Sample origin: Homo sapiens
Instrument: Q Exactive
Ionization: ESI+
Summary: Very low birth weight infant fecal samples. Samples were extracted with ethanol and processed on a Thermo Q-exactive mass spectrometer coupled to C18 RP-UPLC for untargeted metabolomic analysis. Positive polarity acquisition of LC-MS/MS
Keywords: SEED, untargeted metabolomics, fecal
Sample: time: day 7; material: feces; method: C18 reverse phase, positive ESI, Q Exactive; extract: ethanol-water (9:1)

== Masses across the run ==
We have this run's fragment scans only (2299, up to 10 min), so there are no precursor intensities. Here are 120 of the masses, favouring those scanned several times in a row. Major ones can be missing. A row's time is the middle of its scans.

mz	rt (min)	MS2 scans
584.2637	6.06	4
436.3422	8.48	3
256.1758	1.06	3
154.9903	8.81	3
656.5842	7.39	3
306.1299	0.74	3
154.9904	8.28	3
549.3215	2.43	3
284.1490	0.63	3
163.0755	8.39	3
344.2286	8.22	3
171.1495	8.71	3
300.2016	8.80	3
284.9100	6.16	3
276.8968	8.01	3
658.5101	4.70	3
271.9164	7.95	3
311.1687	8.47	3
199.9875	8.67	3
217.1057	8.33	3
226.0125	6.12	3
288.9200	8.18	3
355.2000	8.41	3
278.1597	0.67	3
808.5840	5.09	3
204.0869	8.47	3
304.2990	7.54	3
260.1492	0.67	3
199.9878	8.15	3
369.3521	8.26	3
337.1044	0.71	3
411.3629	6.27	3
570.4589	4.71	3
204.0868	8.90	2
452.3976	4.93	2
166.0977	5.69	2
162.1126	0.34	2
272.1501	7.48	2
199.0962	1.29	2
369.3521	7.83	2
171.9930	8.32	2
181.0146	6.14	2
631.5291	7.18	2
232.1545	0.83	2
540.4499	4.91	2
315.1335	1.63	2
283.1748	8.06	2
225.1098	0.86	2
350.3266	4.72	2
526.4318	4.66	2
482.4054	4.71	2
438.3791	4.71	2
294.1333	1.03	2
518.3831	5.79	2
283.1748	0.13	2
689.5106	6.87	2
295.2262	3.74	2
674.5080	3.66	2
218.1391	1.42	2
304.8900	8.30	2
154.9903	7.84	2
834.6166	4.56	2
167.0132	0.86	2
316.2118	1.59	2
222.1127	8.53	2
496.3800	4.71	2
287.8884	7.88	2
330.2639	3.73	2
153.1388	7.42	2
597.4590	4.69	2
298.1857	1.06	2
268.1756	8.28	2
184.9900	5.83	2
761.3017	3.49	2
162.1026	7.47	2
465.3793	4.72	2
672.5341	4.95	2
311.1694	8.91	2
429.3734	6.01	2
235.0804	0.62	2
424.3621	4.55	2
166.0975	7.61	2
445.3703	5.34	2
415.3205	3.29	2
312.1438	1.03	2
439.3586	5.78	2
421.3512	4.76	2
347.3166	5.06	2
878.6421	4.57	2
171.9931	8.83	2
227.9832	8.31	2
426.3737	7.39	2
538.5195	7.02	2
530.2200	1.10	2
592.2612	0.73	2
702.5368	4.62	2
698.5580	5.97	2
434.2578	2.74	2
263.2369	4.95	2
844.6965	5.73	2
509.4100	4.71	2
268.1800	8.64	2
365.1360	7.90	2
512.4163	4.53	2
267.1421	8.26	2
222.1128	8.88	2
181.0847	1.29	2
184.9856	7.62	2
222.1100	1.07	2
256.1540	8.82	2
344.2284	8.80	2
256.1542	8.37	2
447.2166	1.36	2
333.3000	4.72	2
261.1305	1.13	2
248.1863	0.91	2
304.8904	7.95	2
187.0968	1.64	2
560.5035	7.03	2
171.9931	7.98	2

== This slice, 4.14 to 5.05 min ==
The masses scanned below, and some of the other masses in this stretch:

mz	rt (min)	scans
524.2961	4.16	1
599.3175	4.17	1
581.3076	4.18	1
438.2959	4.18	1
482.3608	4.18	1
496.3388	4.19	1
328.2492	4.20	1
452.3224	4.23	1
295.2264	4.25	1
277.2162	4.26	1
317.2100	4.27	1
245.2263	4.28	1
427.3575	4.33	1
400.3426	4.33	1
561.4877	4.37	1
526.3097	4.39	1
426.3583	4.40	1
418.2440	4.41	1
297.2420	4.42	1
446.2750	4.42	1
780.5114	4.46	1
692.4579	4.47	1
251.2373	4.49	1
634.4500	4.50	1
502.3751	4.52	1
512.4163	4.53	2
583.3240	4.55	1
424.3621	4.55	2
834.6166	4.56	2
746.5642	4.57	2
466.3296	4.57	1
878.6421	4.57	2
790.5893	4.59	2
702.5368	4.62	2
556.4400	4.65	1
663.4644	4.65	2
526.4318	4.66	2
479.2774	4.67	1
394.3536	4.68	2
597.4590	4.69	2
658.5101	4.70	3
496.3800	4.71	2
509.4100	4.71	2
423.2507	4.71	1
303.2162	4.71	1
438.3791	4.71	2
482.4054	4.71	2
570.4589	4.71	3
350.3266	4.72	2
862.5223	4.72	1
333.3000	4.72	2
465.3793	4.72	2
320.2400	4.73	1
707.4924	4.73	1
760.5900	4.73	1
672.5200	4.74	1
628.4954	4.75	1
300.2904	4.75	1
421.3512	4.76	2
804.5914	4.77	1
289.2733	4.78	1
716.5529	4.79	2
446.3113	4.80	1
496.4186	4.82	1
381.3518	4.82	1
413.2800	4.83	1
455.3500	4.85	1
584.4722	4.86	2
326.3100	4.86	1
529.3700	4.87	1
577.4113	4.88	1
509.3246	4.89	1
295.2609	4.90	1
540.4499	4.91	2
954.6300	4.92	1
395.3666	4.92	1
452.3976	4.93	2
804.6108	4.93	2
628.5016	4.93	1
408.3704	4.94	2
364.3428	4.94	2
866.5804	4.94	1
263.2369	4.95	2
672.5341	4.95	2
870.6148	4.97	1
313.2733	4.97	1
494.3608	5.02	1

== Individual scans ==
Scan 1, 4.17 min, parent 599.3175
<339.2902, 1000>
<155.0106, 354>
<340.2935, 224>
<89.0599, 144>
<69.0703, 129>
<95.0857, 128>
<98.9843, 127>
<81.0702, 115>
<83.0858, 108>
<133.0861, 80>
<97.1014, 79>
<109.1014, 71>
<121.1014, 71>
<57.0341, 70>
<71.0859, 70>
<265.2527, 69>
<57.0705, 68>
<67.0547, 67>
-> Likely formula C27H51O12P ([M+H]+, ion C27H52O12P+). (p = 0.92). Class: Glycerophospholipids.
Peak formulas, by exact mass:
- 57.0341 C3H5O+
- 57.0705 C4H9+
- 67.0547 C5H7+
- 69.0703 C5H9+
- 71.0859 C5H11+
- 81.0702 C6H9+
- 83.0858 C6H11+
- 89.0599 C4H9O2+
- 95.0857 C7H11+
- 97.1014 C7H13+
- 98.9843 H4O4P+
- 109.1014 C8H13+
- 121.1014 C9H13+
- 133.0861 C6H13O3+
- 155.0106 C3H8O5P+
- 265.2527 C18H33O+
- 339.2902 C21H39O3+

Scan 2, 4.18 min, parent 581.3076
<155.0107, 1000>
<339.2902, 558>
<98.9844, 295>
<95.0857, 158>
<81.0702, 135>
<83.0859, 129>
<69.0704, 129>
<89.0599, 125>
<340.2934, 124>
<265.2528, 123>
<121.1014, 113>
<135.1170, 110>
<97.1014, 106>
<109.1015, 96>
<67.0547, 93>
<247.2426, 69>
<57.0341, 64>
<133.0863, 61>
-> Comes out with scan 1, and together they fit one molecule, C27H51O12P, as [M+H]+ there and [M+H-H2O]+ here. So this ion is probably C27H50O11P+.
Peak formulas, by exact mass:
- 57.0341 C3H5O+
- 67.0547 C5H7+
- 69.0704 C5H9+
- 81.0702 C6H9+
- 83.0859 C6H11+
- 89.0599 C4H9O2+
- 95.0857 C7H11+
- 97.1014 C7H13+
- 98.9844 H4O4P+
- 109.1015 C8H13+
- 121.1014 C9H13+
- 133.0863 C6H13O3+
- 135.1170 C10H15+
- 155.0107 C3H8O5P+
- 247.2426 C18H31+
- 265.2528 C18H33O+
- 339.2902 C21H39O3+

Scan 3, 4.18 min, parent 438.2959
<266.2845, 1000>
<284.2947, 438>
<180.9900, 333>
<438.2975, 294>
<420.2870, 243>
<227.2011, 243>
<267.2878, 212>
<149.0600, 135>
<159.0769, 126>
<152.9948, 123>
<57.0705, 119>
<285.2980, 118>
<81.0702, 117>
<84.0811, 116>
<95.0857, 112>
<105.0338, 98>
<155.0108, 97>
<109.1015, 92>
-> Ion formula probably C21H45NO6P+. (p = 0.50).
Peak formulas, by exact mass:
- 57.0705 C4H9+
- 81.0702 C6H9+
- 84.0811 C5H10N+
- 95.0857 C7H11+
- 105.0338 C7H5O+
- 109.1015 C8H13+
- 149.0600 C9H9O2+
- 152.9948 C3H6O5P+
- 155.0108 C3H8O5P+
- 180.9900 C4H6O6P+
- 227.2011 C14H27O2+
- 266.2845 C18H36N+
- 284.2947 C18H38NO+
- 420.2870 C21H43NO5P+ loss of H2O
- 438.2975 precursor

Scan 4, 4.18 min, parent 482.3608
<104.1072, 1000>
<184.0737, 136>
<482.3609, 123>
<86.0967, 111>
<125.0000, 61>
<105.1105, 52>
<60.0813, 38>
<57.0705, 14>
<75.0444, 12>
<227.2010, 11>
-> C24H52NO6P, seen as [M+H]+: LPC O-16:0. Branching and the place of the chain on the backbone are not determined. Class: ether lysophosphatidylcholine.
Peak formulas, by exact mass:
- 57.0705 C4H9+
- 60.0813 C3H10N+
- 75.0444 C3H7O2+
- 86.0967 C5H12N+
- 104.1072 C5H14NO+
- 125.0000 C2H6O4P+
- 184.0737 C5H15NO4P+
- 482.3609 precursor

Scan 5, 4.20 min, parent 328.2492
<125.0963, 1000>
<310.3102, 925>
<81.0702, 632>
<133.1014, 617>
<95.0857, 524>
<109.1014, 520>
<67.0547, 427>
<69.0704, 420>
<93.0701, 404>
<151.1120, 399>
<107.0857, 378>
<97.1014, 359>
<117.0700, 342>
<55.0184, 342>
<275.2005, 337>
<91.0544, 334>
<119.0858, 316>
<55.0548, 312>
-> Likely formula C18H30O4 ([M+NH4]+, ion C18H34NO4+). (p = 0.93).
Peak formulas, by exact mass:
- 55.0184 C3H3O+
- 55.0548 C4H7+
- 67.0547 C5H7+
- 69.0704 C5H9+
- 81.0702 C6H9+
- 91.0544 C7H7+
- 93.0701 C7H9+
- 95.0857 C7H11+
- 97.1014 C7H13+
- 107.0857 C8H11+
- 109.1014 C8H13+
- 117.0700 C9H9+
- 119.0858 C9H11+
- 125.0963 C8H13O+
- 133.1014 C10H13+
- 151.1120 C10H15O+
- 275.2005 C18H27O2+ loss of 2 H2O + NH3

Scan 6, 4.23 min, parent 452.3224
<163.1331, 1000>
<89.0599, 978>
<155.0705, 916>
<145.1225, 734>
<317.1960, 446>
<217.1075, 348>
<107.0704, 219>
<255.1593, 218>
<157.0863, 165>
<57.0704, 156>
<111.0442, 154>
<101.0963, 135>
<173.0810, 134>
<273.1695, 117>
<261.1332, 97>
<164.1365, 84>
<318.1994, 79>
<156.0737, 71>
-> [M+NH4]+ of C22H42O8, probably Bis[2-(2-butoxyethoxy)ethyl] hexandioate, CCCCOCCOCCOC(=O)CCCCC(=O)OCCOCCOCCCC. (p = 0.71).
Chance of each structure for C22H42O8 [M+NH4]+:
- Bis[2-(2-butoxyethoxy)ethyl] hexandioate, CCCCOCCOCCOC(=O)CCCCC(=O)OCCOCCOCCCC (0.71)
- bis[2-(2-butoxyethoxy)ethyl] 2-propylpropanedioate, CCCCOCCOCCOC(=O)C(CCC)C(=O)OCCOCCOCCCC (0.03)
- not listed (0.26)
Peak formulas, by exact mass:
- 57.0704 C4H9+ (*CCCC)
- 89.0599 C4H9O2+
- 101.0963 C6H13O+ (*CCOCCCC)
- 107.0704 C4H11O3+
- 111.0442 C6H7O2+
- 145.1225 C8H17O2+ (*CCOCCOCCCC)
- 155.0705 C8H11O3+
- 157.0863 C8H13O3+
- 163.1331 C8H19O3+ (*OCCOCCOCCCC)
- 173.0810 C8H13O4+
- 217.1075 C10H17O5+

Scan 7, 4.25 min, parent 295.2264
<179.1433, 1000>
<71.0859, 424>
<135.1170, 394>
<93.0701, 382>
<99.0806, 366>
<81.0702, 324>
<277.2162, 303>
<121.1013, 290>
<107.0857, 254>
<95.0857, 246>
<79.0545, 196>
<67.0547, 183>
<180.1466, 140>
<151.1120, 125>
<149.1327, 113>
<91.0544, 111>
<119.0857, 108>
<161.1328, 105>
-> FA 18:3;O, C18H30O3, [M+H]+ (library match). Compound class: fatty acid.
Peak formulas, by exact mass:
- 67.0547 C5H7+
- 71.0859 C5H11+
- 79.0545 C6H7+
- 81.0702 C6H9+
- 91.0544 C7H7+
- 93.0701 C7H9+
- 95.0857 C7H11+
- 99.0806 C6H11O+
- 107.0857 C8H11+
- 119.0857 C9H11+
- 121.1013 C9H13+
- 135.1170 C10H15+
- 149.1327 C11H17+
- 151.1120 C10H15O+
- 161.1328 C12H17+
- 179.1433 C12H19O+
- 277.2162 C18H29O2+ loss of H2O

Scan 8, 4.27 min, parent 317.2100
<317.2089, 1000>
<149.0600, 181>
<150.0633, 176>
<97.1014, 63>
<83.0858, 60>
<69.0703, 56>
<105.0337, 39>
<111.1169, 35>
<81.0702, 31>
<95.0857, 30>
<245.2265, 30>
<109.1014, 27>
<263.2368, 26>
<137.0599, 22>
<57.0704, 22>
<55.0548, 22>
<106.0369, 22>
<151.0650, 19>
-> Appears at about the same time as scan 7, and together they fit one molecule, C18H30O3, as [M+H]+ there and [M+Na]+ here. From this scan alone: Low-mass fragments fit 111.1169 C8H15+, 109.1014 C8H13+, 97.1014 C7H13+, 95.0857 C7H11+, 83.0858 C6H11+, 81.0702 C6H9+, 69.0703 C5H9+, 57.0704 C4H9+, 55.0548 C4H7+. Formula: undetermined. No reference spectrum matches.

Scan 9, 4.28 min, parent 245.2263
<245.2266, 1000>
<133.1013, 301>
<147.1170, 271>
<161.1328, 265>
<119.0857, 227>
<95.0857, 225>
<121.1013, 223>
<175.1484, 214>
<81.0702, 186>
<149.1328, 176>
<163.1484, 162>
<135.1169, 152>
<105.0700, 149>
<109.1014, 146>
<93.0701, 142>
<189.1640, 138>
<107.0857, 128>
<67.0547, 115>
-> Ion formula C18H29+; adduct and structure open. (p = 1.00).
Peak formulas, by exact mass:
- 67.0547 C5H7+
- 81.0702 C6H9+
- 93.0701 C7H9+
- 95.0857 C7H11+
- 105.0700 C8H9+
- 107.0857 C8H11+
- 109.1014 C8H13+
- 119.0857 C9H11+
- 121.1013 C9H13+
- 133.1013 C10H13+
- 135.1169 C10H15+
- 147.1170 C11H15+ loss of C7H14
- 149.1328 C11H17+ loss of C7H12
- 161.1328 C12H17+ loss of C6H12
- 163.1484 C12H19+ loss of C6H10
- 175.1484 C13H19+ loss of C5H10
- 189.1640 C14H21+ loss of C4H8
- 245.2266 precursor

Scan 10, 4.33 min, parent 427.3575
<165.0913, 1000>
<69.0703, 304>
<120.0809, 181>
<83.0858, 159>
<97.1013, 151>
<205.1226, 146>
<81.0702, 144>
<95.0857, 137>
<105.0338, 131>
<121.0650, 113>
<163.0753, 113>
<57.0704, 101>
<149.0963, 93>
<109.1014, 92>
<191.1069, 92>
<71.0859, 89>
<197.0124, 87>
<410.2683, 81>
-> Formula candidates: C29H47O2+, score 0.58. Under C29H47O2+: assigned product ions: 205.1226 C13H17O2+, 191.1069 C12H15O2+, 165.0913 C10H13O2+, 163.0753 C10H11O2+, 149.0963 C10H13O+, 121.0650 C8H9O+, 109.1014 C8H13+, 105.0338 C7H5O+, 97.1013 C7H13+, 95.0857 C7H11+, 83.0858 C6H11+, 81.0702 C6H9+, 71.0859 C5H11+, 69.0703 C5H9+, 57.0704 C4H9+. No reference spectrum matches.

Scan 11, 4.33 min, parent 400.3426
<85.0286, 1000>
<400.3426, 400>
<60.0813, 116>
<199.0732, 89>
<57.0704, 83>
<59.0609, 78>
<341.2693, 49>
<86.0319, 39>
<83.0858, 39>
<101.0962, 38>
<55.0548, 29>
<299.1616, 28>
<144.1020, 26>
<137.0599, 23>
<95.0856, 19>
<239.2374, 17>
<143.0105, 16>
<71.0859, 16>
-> Ion formula C23H46NO4+; adduct and structure open. (p = 1.00).
Peak formulas, by exact mass:
- 57.0704 C4H9+
- 60.0813 C3H10N+
- 85.0286 C4H5O2+
- 341.2693 C20H37O4+ loss of C3H9N
- 400.3426 precursor

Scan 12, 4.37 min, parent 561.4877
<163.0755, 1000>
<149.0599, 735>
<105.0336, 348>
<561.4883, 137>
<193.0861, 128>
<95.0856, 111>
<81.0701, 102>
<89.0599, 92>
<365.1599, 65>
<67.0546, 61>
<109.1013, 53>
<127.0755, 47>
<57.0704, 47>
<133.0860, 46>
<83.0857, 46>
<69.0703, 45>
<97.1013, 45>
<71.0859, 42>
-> Ion formula probably C36H65O4+. (p = 0.56).
Peak formulas, by exact mass:
- 57.0704 C4H9+
- 67.0546 C5H7+
- 69.0703 C5H9+
- 71.0859 C5H11+
- 81.0701 C6H9+
- 83.0857 C6H11+
- 95.0856 C7H11+
- 97.1013 C7H13+
- 105.0336 C7H5O+
- 109.1013 C8H13+
- 127.0755 C7H11O2+
- 149.0599 C9H9O2+
- 163.0755 C10H11O2+
- 193.0861 C11H13O3+
- 561.4883 precursor

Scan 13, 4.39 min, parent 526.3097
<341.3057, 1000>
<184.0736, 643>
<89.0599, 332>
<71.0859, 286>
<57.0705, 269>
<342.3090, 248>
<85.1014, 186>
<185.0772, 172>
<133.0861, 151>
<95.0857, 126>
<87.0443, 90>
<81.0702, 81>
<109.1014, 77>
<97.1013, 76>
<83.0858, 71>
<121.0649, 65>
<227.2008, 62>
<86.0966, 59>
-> Low-mass fragments fit 109.1014 C8H13+, 97.1013 C7H13+, 95.0857 C7H11+, 89.0599 C4H9O2+, 87.0443 C4H7O2+, 86.0966 C5H12N+, 85.1014 C6H13+, 83.0858 C6H11+, 81.0702 C6H9+, 71.0859 C5H11+, 57.0705 C4H9+. Formula: undetermined. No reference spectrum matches.

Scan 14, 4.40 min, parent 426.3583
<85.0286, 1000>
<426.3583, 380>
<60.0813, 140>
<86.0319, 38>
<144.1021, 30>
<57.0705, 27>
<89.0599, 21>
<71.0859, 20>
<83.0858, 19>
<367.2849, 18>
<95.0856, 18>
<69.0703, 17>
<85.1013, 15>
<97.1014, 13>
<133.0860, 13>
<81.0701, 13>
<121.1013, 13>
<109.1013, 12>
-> Ion formula C25H48NO4+; adduct and structure open. (p = 1.00). Class: Fatty Acyls.
Peak formulas, by exact mass:
- 60.0813 C3H10N+
- 85.0286 C4H5O2+
- 426.3583 precursor

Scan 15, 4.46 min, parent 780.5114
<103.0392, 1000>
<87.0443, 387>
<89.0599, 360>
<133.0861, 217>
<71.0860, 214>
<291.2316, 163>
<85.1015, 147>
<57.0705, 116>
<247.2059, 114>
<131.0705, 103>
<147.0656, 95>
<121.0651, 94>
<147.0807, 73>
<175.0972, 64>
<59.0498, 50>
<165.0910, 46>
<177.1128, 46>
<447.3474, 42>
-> Tentatively CCCCCCCCCc1ccc(OCCOCCOCCOCCOCCOCCOCCOCCOCCOCCOCCOCC(=O)O)cc1 or a related isomer (C39H70O14, [M+NH4]+). (p = 0.53).
Chance of each structure for C39H70O14 [M+NH4]+:
- CCCCCCCCCc1ccc(OCCOCCOCCOCCOCCOCCOCCOCCOCCOCCOCCOCC(=O)O)cc1 (0.43)
- CCC(C)CCC(CC)c1ccc(OCCOCCOCCOCCOCCOCCOCCOCCOCCOCCOCCOCC(=O)O)cc1 (0.06)
- not listed (0.51)
Peak formulas, by exact mass:
- 57.0705 C4H9+
- 59.0498 C3H7O+
- 71.0860 C5H11+
- 85.1015 C6H13+
- 87.0443 C4H7O2+
- 89.0599 C4H9O2+
- 103.0392 C4H7O3+
- 121.0651 C8H9O+
- 131.0705 C6H11O3+
- 133.0861 C6H13O3+
- 147.0656 C6H11O4+
- 147.0807 C10H11O+
- 165.0910 C10H13O2+
- 175.0972 C8H15O4+
- 177.1128 C8H17O4+
- 247.2059 C17H27O+
- 291.2316 C19H31O2+

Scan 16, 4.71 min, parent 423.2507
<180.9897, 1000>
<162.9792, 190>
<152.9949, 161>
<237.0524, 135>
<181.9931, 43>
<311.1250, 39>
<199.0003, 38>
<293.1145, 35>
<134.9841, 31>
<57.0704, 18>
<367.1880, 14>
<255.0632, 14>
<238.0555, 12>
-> Tentatively dibutyl 2-dibutoxyphosphorylbutanedioate, CCCCOC(=O)CC(C(=O)OCCCC)P(=O)(OCCCC)OCCCC (C20H39O7P, [M+H]+). (p = 0.63). Class: Organic phosphonic acids and derivatives.
Chance of each structure for C20H39O7P [M+H]+:
- dibutyl 2-dibutoxyphosphorylbutanedioate, CCCCOC(=O)CC(C(=O)OCCCC)P(=O)(OCCCC)OCCCC (0.63)
- not listed (0.37)
Peak formulas, by exact mass:
- 152.9949 C3H6O5P+
- 162.9792 C4H4O5P+
- 180.9897 C4H6O6P+
- 237.0524 C8H14O6P+

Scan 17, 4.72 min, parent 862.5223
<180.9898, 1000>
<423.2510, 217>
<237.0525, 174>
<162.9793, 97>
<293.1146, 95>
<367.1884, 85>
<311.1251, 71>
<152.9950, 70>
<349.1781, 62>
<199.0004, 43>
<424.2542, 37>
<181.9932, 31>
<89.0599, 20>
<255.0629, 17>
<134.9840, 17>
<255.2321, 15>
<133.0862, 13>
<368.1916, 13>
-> Elutes with scan 16, and together they fit one molecule, C20H39O7P, as [M+H]+ there and [2M+NH4]+ here. So this ion is probably C40H82NO14P2+.
Peak formulas, by exact mass:
- 152.9950 C3H6O5P+
- 162.9793 C4H4O5P+
- 180.9898 C4H6O6P+
- 199.0004 C4H8O7P+
- 237.0525 C8H14O6P+
- 293.1146 C12H22O6P+
- 311.1251 C12H24O7P+
- 367.1884 C16H32O7P+

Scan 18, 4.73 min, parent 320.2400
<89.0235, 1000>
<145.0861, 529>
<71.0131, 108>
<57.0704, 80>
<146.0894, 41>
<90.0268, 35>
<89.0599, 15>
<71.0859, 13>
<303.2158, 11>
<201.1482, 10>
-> Low-mass fragments fit 89.0235 C3H5O3+, 71.0131 C3H3O2+, 57.0704 C4H9+. Formula: undetermined. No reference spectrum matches.

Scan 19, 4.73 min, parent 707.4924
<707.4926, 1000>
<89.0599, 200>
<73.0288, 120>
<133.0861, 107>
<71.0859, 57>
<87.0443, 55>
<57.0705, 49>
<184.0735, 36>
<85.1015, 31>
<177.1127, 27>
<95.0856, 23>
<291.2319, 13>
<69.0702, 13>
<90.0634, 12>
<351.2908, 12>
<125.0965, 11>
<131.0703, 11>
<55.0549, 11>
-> Ion formula probably C35H72NaO12+. Another ion of the same compound would help confirm this. (p = 0.63).
Peak formulas, by exact mass:
- 55.0549 C4H7+
- 57.0705 C4H9+
- 69.0702 C5H9+
- 71.0859 C5H11+
- 73.0288 C3H5O2+
- 85.1015 C6H13+
- 87.0443 C4H7O2+
- 89.0599 C4H9O2+
- 95.0856 C7H11+
- 125.0965 C8H13O+
- 131.0703 C6H11O3+
- 133.0861 C6H13O3+
- 177.1127 C8H17O4+
- 291.2319 C19H31O2+
- 351.2908 C22H39O3+
- 707.4926 precursor

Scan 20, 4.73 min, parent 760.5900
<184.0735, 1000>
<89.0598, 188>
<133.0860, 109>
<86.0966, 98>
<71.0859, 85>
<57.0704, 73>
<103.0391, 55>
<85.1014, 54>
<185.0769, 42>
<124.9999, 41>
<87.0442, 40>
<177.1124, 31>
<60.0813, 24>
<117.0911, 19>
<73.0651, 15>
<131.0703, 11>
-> Likely the lipid PC 34:1 (C42H82NO8P, [M+H]+). (p = 0.79).
Peak formulas, by exact mass:
- 57.0704 C4H9+
- 71.0859 C5H11+
- 85.1014 C6H13+
- 86.0966 C5H12N+
- 103.0391 C4H7O3+
- 124.9999 C2H6O4P+
- 184.0735 C5H15NO4P+

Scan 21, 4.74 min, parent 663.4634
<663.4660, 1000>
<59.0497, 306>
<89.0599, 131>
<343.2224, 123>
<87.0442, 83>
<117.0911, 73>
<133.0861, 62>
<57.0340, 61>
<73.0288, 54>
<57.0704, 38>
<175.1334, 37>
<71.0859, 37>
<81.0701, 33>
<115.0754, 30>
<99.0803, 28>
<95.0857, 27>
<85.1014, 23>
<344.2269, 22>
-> Ion formula probably C33H68NaO11+. Another ion of the same compound would help confirm this. (p = 0.54).
Peak formulas, by exact mass:
- 57.0340 C3H5O+
- 57.0704 C4H9+
- 59.0497 C3H7O+
- 71.0859 C5H11+
- 73.0288 C3H5O2+
- 81.0701 C6H9+
- 85.1014 C6H13+
- 87.0442 C4H7O2+
- 89.0599 C4H9O2+
- 95.0857 C7H11+
- 99.0803 C6H11O+
- 115.0754 C6H11O2+
- 117.0911 C6H13O2+
- 133.0861 C6H13O3+
- 175.1334 C9H19O3+
- 663.4660 precursor

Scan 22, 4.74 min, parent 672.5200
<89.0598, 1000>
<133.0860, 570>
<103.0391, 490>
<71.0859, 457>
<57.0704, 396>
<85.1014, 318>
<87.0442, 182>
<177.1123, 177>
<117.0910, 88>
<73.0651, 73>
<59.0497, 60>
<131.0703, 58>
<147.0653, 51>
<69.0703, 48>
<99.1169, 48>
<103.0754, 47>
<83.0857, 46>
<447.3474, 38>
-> Low-mass fragments fit 103.0391 C4H7O3+, 89.0598 C4H9O2+, 87.0442 C4H7O2+, 85.1014 C6H13+, 73.0651 C4H9O+, 71.0859 C5H11+, 59.0497 C3H7O+, 57.0704 C4H9+. Formula: undetermined. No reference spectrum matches.

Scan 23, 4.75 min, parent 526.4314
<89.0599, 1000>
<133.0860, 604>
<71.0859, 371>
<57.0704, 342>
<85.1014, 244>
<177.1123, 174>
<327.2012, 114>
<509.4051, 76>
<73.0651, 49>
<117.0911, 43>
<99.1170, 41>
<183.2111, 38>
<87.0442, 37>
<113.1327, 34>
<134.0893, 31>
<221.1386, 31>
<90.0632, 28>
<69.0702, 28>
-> Tentatively CCCCCCCCCCCCCOCCOCCOCCOCCOCCOCCOCCO or a related isomer (C27H56O8, [M+NH4]+). (p = 0.69). Class: Organooxygen compounds.
Peak formulas, by exact mass:
- 57.0704 C4H9+
- 71.0859 C5H11+
- 73.0651 C4H9O+
- 85.1014 C6H13+
- 99.1170 C7H15+
- 117.0911 C6H13O2+
- 327.2012 C14H31O8+
- 509.4051 C27H57O8+ loss of NH3

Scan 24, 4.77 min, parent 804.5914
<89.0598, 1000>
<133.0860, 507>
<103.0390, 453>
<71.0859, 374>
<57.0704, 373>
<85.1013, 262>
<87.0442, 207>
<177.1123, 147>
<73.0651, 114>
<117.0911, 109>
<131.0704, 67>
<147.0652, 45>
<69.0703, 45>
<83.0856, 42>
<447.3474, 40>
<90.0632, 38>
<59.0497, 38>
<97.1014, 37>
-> Ion formula probably C47H83NO7P+. This spectrum alone may not be enough to confirm it. (p = 0.72).
Peak formulas, by exact mass:
- 57.0704 C4H9+
- 69.0703 C5H9+
- 71.0859 C5H11+
- 73.0651 C4H9O+
- 83.0856 C6H11+
- 85.1013 C6H13+
- 87.0442 C4H7O2+
- 103.0390 C4H7O3+
- 117.0911 C6H13O2+
- 131.0704 C6H11O3+
- 147.0652 C6H11O4+
- 447.3474 C28H47O4+

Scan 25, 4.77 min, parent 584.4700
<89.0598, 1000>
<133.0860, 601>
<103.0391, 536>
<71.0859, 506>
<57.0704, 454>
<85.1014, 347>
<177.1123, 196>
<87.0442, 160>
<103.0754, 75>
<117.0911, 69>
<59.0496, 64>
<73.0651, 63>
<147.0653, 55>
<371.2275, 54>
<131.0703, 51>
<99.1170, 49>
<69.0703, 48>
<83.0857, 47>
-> Tentatively CCCCCCCCCCCCCCOCCOCCOCCOCCOCCOCCOCCOCCO or a related isomer (C30H62O9, [M+NH4]+). (p = 0.58). Class: Organooxygen compounds.
Peak formulas, by exact mass:
- 57.0704 C4H9+
- 59.0496 C3H7O+
- 69.0703 C5H9+
- 71.0859 C5H11+
- 73.0651 C4H9O+
- 83.0857 C6H11+
- 85.1014 C6H13+
- 87.0442 C4H7O2+
- 89.0598 C4H9O2+
- 99.1170 C7H15+
- 103.0391 C4H7O3+
- 103.0754 C5H11O2+
- 117.0911 C6H13O2+
- 131.0703 C6H11O3+
- 133.0860 C6H13O3+
- 147.0653 C6H11O4+
- 177.1123 C8H17O4+
- 371.2275 C16H35O9+

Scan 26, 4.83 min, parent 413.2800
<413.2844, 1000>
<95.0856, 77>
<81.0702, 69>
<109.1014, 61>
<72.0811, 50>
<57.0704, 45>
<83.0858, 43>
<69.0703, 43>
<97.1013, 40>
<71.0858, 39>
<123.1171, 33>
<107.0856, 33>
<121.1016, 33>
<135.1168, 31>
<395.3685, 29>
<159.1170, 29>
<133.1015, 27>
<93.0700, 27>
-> Low-mass fragments fit 159.1170 C12H15+, 135.1168 C10H15+, 133.1015 C10H13+, 123.1171 C9H15+, 121.1016 C9H13+, 109.1014 C8H13+, 107.0856 C8H11+, 97.1013 C7H13+, 95.0856 C7H11+, 93.0700 C7H9+, 83.0858 C6H11+, 81.0702 C6H9+, 72.0811 C4H10N+, 71.0858 C5H11+, 69.0703 C5H9+, 57.0704 C4H9+. Formula candidates: C25H37N2O3+, score 0.47. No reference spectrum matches.

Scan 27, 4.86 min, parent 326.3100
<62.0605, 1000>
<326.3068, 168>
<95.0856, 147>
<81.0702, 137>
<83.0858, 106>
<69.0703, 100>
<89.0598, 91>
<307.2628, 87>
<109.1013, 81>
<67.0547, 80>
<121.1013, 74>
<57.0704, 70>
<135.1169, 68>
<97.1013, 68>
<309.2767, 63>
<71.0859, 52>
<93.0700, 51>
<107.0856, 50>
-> Low-mass fragments fit 121.1013 C9H13+, 109.1013 C8H13+, 107.0856 C8H11+, 97.1013 C7H13+, 95.0856 C7H11+, 93.0700 C7H9+, 89.0598 C4H9O2+, 83.0858 C6H11+, 81.0702 C6H9+, 71.0859 C5H11+, 69.0703 C5H9+, 67.0547 C5H7+, 62.0605 C2H8NO+, 57.0704 C4H9+. Formula: undetermined. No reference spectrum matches.

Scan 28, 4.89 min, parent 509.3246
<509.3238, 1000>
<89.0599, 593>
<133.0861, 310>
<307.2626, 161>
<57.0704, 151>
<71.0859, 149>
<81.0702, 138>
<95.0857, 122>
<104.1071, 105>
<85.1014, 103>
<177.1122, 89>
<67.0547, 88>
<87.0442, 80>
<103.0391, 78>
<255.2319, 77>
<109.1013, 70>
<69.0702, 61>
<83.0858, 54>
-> Low-mass fragments fit 109.1013 C8H13+, 104.1071 C5H14NO+, 103.0391 C4H7O3+, 95.0857 C7H11+, 89.0599 C4H9O2+, 87.0442 C4H7O2+, 85.1014 C6H13+, 83.0858 C6H11+, 81.0702 C6H9+, 71.0859 C5H11+, 69.0702 C5H9+, 67.0547 C5H7+, 57.0704 C4H9+. Formula candidates: C27H45N2O7+, score 0.23. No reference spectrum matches.

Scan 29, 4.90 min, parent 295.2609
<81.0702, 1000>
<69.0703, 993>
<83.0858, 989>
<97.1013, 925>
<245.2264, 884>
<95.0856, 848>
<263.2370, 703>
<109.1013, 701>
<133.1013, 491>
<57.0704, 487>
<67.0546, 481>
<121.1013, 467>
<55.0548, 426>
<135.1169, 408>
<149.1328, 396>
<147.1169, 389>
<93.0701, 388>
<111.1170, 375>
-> A weak lead: FA 18:1;O methyl ester, C19H36O3, [M+H-H2O]+. (p = 0.66).
Peak formulas, by exact mass:
- 55.0548 C4H7+
- 57.0704 C4H9+
- 67.0546 C5H7+
- 69.0703 C5H9+
- 81.0702 C6H9+
- 83.0858 C6H11+
- 93.0701 C7H9+
- 95.0856 C7H11+
- 97.1013 C7H13+
- 109.1013 C8H13+
- 111.1170 C8H15+
- 121.1013 C9H13+
- 133.1013 C10H13+
- 135.1169 C10H15+
- 147.1169 C11H15+
- 149.1328 C11H17+
- 245.2264 C18H29+
- 263.2370 C18H31O+ loss of CH4O

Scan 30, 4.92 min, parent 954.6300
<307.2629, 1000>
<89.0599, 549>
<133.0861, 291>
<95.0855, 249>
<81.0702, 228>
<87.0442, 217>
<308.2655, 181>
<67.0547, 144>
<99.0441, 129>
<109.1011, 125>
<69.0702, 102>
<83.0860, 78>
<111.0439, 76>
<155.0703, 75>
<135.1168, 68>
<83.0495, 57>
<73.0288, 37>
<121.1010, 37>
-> Ion formula probably C48H92NO17+. (p = 0.56).
Peak formulas, by exact mass:
- 67.0547 C5H7+
- 69.0702 C5H9+
- 81.0702 C6H9+
- 83.0495 C5H7O+
- 83.0860 C6H11+
- 87.0442 C4H7O2+
- 89.0599 C4H9O2+
- 95.0855 C7H11+
- 99.0441 C5H7O2+
- 109.1011 C8H13+
- 111.0439 C6H7O2+
- 133.0861 C6H13O3+
- 135.1168 C10H15+
- 155.0703 C8H11O3+
- 307.2629 C20H35O2+

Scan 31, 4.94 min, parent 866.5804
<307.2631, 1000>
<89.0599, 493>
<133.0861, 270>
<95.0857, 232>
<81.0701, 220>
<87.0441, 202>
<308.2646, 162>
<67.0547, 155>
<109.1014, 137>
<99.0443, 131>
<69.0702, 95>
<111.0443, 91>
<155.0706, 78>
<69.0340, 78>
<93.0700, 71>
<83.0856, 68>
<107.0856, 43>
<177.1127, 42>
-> Ion formula probably C44H84NO15+. (p = 0.60).
Peak formulas, by exact mass:
- 67.0547 C5H7+
- 69.0340 C4H5O+
- 69.0702 C5H9+
- 81.0701 C6H9+
- 83.0856 C6H11+
- 87.0441 C4H7O2+
- 89.0599 C4H9O2+
- 93.0700 C7H9+
- 95.0857 C7H11+
- 99.0443 C5H7O2+
- 107.0856 C8H11+
- 109.1014 C8H13+
- 111.0443 C6H7O2+
- 133.0861 C6H13O3+
- 155.0706 C8H11O3+
- 177.1127 C8H17O4+
- 307.2631 C20H35O2+

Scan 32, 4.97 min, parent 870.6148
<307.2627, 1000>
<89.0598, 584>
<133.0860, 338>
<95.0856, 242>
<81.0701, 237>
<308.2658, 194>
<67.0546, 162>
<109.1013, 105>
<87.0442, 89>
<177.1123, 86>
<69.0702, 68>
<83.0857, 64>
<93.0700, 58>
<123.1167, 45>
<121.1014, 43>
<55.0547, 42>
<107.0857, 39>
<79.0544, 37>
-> Ion formula probably C44H88NO15+. (p = 0.51).
Chance of each structure for C44H84O15 [M+NH4]+:
- CCCCCC=CCC=CCCCCCCCC(=O)OCCOCCOCCOCCOCCOCCOCCOCCOCCOCCOCCOCCOCCO (in silico) (0.14)
- not listed (0.86)
Peak formulas, by exact mass:
- 55.0547 C4H7+
- 67.0546 C5H7+
- 69.0702 C5H9+
- 81.0701 C6H9+
- 83.0857 C6H11+
- 87.0442 C4H7O2+
- 89.0598 C4H9O2+
- 93.0700 C7H9+
- 95.0856 C7H11+
- 109.1013 C8H13+
- 121.1014 C9H13+
- 123.1167 C9H15+
- 133.0860 C6H13O3+
- 177.1123 C8H17O4+
- 307.2627 C20H35O2+

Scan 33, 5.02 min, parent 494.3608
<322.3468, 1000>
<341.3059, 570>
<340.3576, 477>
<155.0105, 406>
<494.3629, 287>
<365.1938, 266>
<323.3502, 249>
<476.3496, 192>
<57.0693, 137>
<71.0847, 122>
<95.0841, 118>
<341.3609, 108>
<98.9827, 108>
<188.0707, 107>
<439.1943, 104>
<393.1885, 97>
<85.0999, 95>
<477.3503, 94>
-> Ion formula probably C30H49NNaO3+. Another ion of the same compound would help confirm this. (p = 0.73).
Peak formulas, by exact mass:
- 57.0693 C4H9+
- 71.0847 C5H11+
- 188.0707 C11H10NO2+
- 322.3468 C22H44N+
- 340.3576 C22H46NO+
- 341.3059 C21H41O3+
- 476.3496 C30H47NNaO2+ loss of H2O
- 494.3629 precursor

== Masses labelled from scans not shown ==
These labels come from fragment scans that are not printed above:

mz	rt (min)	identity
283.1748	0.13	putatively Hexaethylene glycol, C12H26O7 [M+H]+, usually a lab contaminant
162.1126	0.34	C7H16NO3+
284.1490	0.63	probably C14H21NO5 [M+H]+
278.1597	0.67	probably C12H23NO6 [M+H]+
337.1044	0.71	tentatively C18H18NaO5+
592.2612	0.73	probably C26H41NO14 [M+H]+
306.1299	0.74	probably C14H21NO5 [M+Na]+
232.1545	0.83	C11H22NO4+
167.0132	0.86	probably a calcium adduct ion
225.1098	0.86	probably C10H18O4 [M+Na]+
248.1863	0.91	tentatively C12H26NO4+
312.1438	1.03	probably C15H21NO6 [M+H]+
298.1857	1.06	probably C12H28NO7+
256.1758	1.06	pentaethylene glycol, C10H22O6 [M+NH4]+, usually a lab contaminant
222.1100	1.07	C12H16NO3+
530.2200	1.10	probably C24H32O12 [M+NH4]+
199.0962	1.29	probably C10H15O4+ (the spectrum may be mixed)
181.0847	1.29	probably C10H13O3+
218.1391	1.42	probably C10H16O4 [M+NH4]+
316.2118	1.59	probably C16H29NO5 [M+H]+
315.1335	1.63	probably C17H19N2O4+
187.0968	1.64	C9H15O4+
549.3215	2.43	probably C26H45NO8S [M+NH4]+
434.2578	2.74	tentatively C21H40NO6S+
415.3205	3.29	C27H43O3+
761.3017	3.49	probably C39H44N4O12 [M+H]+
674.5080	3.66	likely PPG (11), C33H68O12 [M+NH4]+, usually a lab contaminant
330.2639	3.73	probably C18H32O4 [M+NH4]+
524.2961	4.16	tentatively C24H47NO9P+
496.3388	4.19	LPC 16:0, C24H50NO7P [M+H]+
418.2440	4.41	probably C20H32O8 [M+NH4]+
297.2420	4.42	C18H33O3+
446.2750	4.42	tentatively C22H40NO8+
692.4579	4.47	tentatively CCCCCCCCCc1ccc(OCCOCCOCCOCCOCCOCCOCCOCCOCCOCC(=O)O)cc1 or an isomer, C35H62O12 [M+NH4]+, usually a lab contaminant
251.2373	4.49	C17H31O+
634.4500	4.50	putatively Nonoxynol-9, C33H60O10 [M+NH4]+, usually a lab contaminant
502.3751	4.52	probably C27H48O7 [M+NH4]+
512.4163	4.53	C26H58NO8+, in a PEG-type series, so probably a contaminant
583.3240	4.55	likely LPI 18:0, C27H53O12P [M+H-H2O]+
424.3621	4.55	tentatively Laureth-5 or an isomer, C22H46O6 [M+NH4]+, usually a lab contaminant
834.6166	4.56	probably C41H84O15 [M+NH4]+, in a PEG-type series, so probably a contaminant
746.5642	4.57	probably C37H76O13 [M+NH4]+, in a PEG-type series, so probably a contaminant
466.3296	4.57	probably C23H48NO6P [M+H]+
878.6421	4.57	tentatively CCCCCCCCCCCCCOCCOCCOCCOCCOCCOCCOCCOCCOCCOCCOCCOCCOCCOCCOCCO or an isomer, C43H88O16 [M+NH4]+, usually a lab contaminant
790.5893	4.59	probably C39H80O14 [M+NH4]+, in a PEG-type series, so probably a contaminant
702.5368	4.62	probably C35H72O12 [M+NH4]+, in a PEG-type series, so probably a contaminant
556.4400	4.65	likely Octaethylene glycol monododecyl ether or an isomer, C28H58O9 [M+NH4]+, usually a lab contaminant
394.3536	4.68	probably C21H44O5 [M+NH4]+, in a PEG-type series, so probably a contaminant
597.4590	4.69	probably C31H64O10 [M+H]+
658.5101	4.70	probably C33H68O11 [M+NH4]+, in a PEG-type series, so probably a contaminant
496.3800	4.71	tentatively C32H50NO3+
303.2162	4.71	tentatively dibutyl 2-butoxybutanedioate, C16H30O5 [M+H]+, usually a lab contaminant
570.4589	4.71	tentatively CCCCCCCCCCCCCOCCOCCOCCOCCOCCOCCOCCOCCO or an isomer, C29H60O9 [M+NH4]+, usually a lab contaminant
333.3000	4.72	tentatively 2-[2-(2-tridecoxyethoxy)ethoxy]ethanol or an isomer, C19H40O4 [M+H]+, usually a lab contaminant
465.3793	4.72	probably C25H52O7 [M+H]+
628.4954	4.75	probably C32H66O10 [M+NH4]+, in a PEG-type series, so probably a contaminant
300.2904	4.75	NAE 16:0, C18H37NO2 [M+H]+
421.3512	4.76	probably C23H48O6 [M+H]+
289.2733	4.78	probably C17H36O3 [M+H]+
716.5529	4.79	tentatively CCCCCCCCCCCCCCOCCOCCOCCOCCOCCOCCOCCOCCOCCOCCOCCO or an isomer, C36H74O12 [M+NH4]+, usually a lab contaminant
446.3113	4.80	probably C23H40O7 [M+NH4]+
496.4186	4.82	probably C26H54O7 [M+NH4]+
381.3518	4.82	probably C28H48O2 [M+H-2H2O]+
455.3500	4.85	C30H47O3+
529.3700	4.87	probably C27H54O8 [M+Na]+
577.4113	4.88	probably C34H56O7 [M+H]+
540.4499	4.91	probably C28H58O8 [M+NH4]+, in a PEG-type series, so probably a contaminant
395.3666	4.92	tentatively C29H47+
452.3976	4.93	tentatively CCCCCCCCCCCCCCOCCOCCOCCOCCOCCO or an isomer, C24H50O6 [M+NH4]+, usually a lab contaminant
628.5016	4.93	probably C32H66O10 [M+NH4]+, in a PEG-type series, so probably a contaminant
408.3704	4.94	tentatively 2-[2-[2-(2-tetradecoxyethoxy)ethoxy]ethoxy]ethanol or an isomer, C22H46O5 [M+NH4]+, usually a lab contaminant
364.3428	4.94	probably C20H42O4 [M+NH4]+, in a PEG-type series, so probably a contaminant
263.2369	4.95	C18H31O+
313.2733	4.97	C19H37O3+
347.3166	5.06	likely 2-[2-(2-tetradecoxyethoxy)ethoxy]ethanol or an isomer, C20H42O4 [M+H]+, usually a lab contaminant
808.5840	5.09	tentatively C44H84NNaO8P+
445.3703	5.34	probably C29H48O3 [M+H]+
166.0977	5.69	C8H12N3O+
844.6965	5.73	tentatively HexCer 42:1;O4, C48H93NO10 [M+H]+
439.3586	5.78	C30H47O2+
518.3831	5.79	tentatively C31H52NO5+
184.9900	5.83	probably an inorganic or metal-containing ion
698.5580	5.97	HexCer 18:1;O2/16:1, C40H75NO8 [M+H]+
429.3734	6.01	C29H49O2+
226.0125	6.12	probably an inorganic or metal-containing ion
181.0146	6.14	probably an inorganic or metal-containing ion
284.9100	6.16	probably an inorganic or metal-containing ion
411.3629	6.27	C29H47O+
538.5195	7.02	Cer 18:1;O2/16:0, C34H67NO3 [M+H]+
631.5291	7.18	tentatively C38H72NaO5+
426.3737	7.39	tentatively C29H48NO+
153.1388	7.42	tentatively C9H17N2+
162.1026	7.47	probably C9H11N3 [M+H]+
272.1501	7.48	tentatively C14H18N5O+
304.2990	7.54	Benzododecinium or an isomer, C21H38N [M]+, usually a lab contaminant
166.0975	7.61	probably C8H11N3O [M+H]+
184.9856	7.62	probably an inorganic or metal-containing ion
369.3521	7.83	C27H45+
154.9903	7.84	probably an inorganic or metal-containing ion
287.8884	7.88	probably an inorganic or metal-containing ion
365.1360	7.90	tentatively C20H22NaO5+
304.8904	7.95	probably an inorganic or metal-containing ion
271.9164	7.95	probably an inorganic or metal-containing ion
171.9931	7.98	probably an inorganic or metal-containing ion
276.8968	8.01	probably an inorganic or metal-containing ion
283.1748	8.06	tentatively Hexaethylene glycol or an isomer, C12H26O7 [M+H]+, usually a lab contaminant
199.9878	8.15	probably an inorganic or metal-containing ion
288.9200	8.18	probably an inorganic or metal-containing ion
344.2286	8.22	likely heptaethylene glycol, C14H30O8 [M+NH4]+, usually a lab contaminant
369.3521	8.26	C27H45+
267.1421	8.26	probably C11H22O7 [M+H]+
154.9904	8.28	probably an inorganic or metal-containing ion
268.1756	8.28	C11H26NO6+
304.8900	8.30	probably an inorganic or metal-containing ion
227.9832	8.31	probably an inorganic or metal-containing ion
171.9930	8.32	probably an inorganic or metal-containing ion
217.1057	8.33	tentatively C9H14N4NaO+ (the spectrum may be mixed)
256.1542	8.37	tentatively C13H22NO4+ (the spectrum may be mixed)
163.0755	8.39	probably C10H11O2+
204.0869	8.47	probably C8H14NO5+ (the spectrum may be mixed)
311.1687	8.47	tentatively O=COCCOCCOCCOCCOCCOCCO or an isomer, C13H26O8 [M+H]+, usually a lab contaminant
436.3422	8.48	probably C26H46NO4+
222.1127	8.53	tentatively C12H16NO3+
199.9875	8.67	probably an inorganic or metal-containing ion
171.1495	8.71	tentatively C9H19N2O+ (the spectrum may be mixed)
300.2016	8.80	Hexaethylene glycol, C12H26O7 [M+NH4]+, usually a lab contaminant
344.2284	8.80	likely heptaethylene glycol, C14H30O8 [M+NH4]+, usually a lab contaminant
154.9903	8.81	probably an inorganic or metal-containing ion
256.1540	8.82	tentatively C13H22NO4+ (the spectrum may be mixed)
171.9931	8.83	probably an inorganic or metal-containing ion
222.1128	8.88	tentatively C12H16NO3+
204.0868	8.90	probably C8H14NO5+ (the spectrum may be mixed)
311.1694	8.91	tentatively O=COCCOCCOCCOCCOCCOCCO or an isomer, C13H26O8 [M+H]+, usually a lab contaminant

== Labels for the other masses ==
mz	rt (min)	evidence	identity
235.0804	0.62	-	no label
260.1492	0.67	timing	probably [M+H-H2O]+ of the molecule that gives 278.1597 (C12H23NO6)
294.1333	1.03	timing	probably [M+H-H2O]+ of the molecule that gives 312.1438 (C15H21NO6)
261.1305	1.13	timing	probably [M+Na]+ of the molecule that gives 256.1758 (pentaethylene glycol), usually a lab contaminant
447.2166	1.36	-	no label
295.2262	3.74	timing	probably [M+H-H2O]+ of the molecule that gives 330.2639 (C18H32O4)
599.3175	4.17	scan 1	probably C27H51O12P [M+H]+
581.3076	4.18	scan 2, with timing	probably [M+H-H2O]+ of the molecule that gives 599.3175 (C27H51O12P)
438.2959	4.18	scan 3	tentatively C21H45NO6P+
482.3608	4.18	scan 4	putatively LPC O-16:0, C24H52NO6P [M+H]+
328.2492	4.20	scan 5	probably C18H30O4 [M+NH4]+
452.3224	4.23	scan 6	likely Bis[2-(2-butoxyethoxy)ethyl] hexandioate, C22H42O8 [M+NH4]+, usually a lab contaminant
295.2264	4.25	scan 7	putatively FA 18:3;O, C18H30O3 [M+H]+
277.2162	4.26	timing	probably [M+H-H2O]+ of the molecule that gives 295.2264 (putatively FA 18:3;O)
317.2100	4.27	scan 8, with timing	probably [M+Na]+ of the molecule that gives 295.2264 (putatively FA 18:3;O)
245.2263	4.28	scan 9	C18H29+
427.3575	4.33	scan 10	no label
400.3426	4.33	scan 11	C23H46NO4+
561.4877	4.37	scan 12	tentatively C36H65O4+
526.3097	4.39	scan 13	no label
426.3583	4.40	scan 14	C25H48NO4+
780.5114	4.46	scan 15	tentatively CCCCCCCCCc1ccc(OCCOCCOCCOCCOCCOCCOCCOCCOCCOCCOCCOCC(=O)O)cc1 or an isomer, C39H70O14 [M+NH4]+, usually a lab contaminant
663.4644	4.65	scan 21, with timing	probably [M+Na]+ of the molecule that gives 658.5101 (C33H68O11), in a PEG-type series, so probably a contaminant
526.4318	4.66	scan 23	tentatively CCCCCCCCCCCCCOCCOCCOCCOCCOCCOCCOCCO or an isomer, C27H56O8 [M+NH4]+, usually a lab contaminant
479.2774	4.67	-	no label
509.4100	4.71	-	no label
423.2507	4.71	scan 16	tentatively dibutyl 2-dibutoxyphosphorylbutanedioate, C20H39O7P [M+H]+, usually a lab contaminant
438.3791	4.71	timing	probably [M+NH4]+ of the molecule that gives 421.3512 (C23H48O6)
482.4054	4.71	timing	probably [M+NH4]+ of the molecule that gives 465.3793 (C25H52O7)
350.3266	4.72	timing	probably [M+NH4]+ of the molecule that gives 333.3000 (tentatively 2-[2-(2-tridecoxyethoxy)ethoxy]ethanol or an isomer), usually a lab contaminant
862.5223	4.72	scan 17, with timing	probably [2M+NH4]+ of the molecule that gives 423.2507 (tentatively dibutyl 2-dibutoxyphosphorylbutanedioate), usually a lab contaminant
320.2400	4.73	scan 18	no label
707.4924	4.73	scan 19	tentatively C35H72NaO12+
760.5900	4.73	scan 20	likely PC 34:1, C42H82NO8P [M+H]+
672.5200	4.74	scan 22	no label
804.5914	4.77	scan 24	tentatively C47H83NO7P+
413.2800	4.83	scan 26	no label
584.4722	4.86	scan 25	tentatively CCCCCCCCCCCCCCOCCOCCOCCOCCOCCOCCOCCOCCO or an isomer, C30H62O9 [M+NH4]+, usually a lab contaminant
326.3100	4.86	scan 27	no label
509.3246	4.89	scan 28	no label
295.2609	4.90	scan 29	tentatively FA 18:1;O methyl ester, C19H36O3 [M+H-H2O]+
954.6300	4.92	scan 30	tentatively C48H92NO17+
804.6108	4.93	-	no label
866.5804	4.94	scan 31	tentatively C44H84NO15+
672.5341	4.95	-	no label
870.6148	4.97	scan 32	tentatively C44H88NO15+
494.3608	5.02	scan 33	tentatively C30H49NNaO3+
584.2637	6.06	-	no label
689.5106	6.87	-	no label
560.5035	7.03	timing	probably [M+Na]+ of the molecule that gives 538.5195 (Cer 18:1;O2/16:0)
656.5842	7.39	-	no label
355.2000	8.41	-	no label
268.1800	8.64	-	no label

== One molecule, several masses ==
- At 0.67 min, 2 masses probably come from one molecule, C12H23NO6: 278.1597 [M+H]+ and 260.1492 [M+H-H2O]+.
- At 1.03 min, 2 masses probably come from one molecule, C15H21NO6: 312.1438 [M+H]+ and 294.1333 [M+H-H2O]+.
- At 1.06 min, 2 masses probably come from one molecule, pentaethylene glycol (C10H22O6), usually a lab contaminant: 256.1758 [M+NH4]+ and 261.1305 [M+Na]+.
- At 3.73 min, 2 masses probably come from one molecule, C18H32O4: 330.2639 [M+NH4]+ and 295.2262 [M+H-H2O]+.
- At 4.17 min, 2 masses probably come from one molecule, C27H51O12P: 599.3175 [M+H]+ and 581.3076 [M+H-H2O]+.
- At 4.25 min, 3 masses probably come from one molecule, putatively FA 18:3;O (C18H30O3): 295.2264 [M+H]+, 317.2100 [M+Na]+ and 277.2162 [M+H-H2O]+.
- At 4.70 min, 2 masses probably come from one molecule, C33H68O11, in a PEG-type series, so probably a contaminant: 658.5101 [M+NH4]+ and 663.4644 [M+Na]+.
- At 4.71 min, 2 masses probably come from one molecule, tentatively dibutyl 2-dibutoxyphosphorylbutanedioate (C20H39O7P), usually a lab contaminant: 423.2507 [M+H]+ and 862.5223 [2M+NH4]+.
- At 4.72 min, 2 masses probably come from one molecule, tentatively 2-[2-(2-tridecoxyethoxy)ethoxy]ethanol or an isomer (C19H40O4), usually a lab contaminant: 333.3000 [M+H]+ and 350.3266 [M+NH4]+.
- At 4.72 min, 2 masses probably come from one molecule, C25H52O7: 465.3793 [M+H]+ and 482.4054 [M+NH4]+.
- At 4.76 min, 2 masses probably come from one molecule, C23H48O6: 421.3512 [M+H]+ and 438.3791 [M+NH4]+.
- At 7.02 min, 2 masses probably come from one molecule, Cer 18:1;O2/16:0 (C34H67NO3): 538.5195 [M+H]+ and 560.5035 [M+Na]+.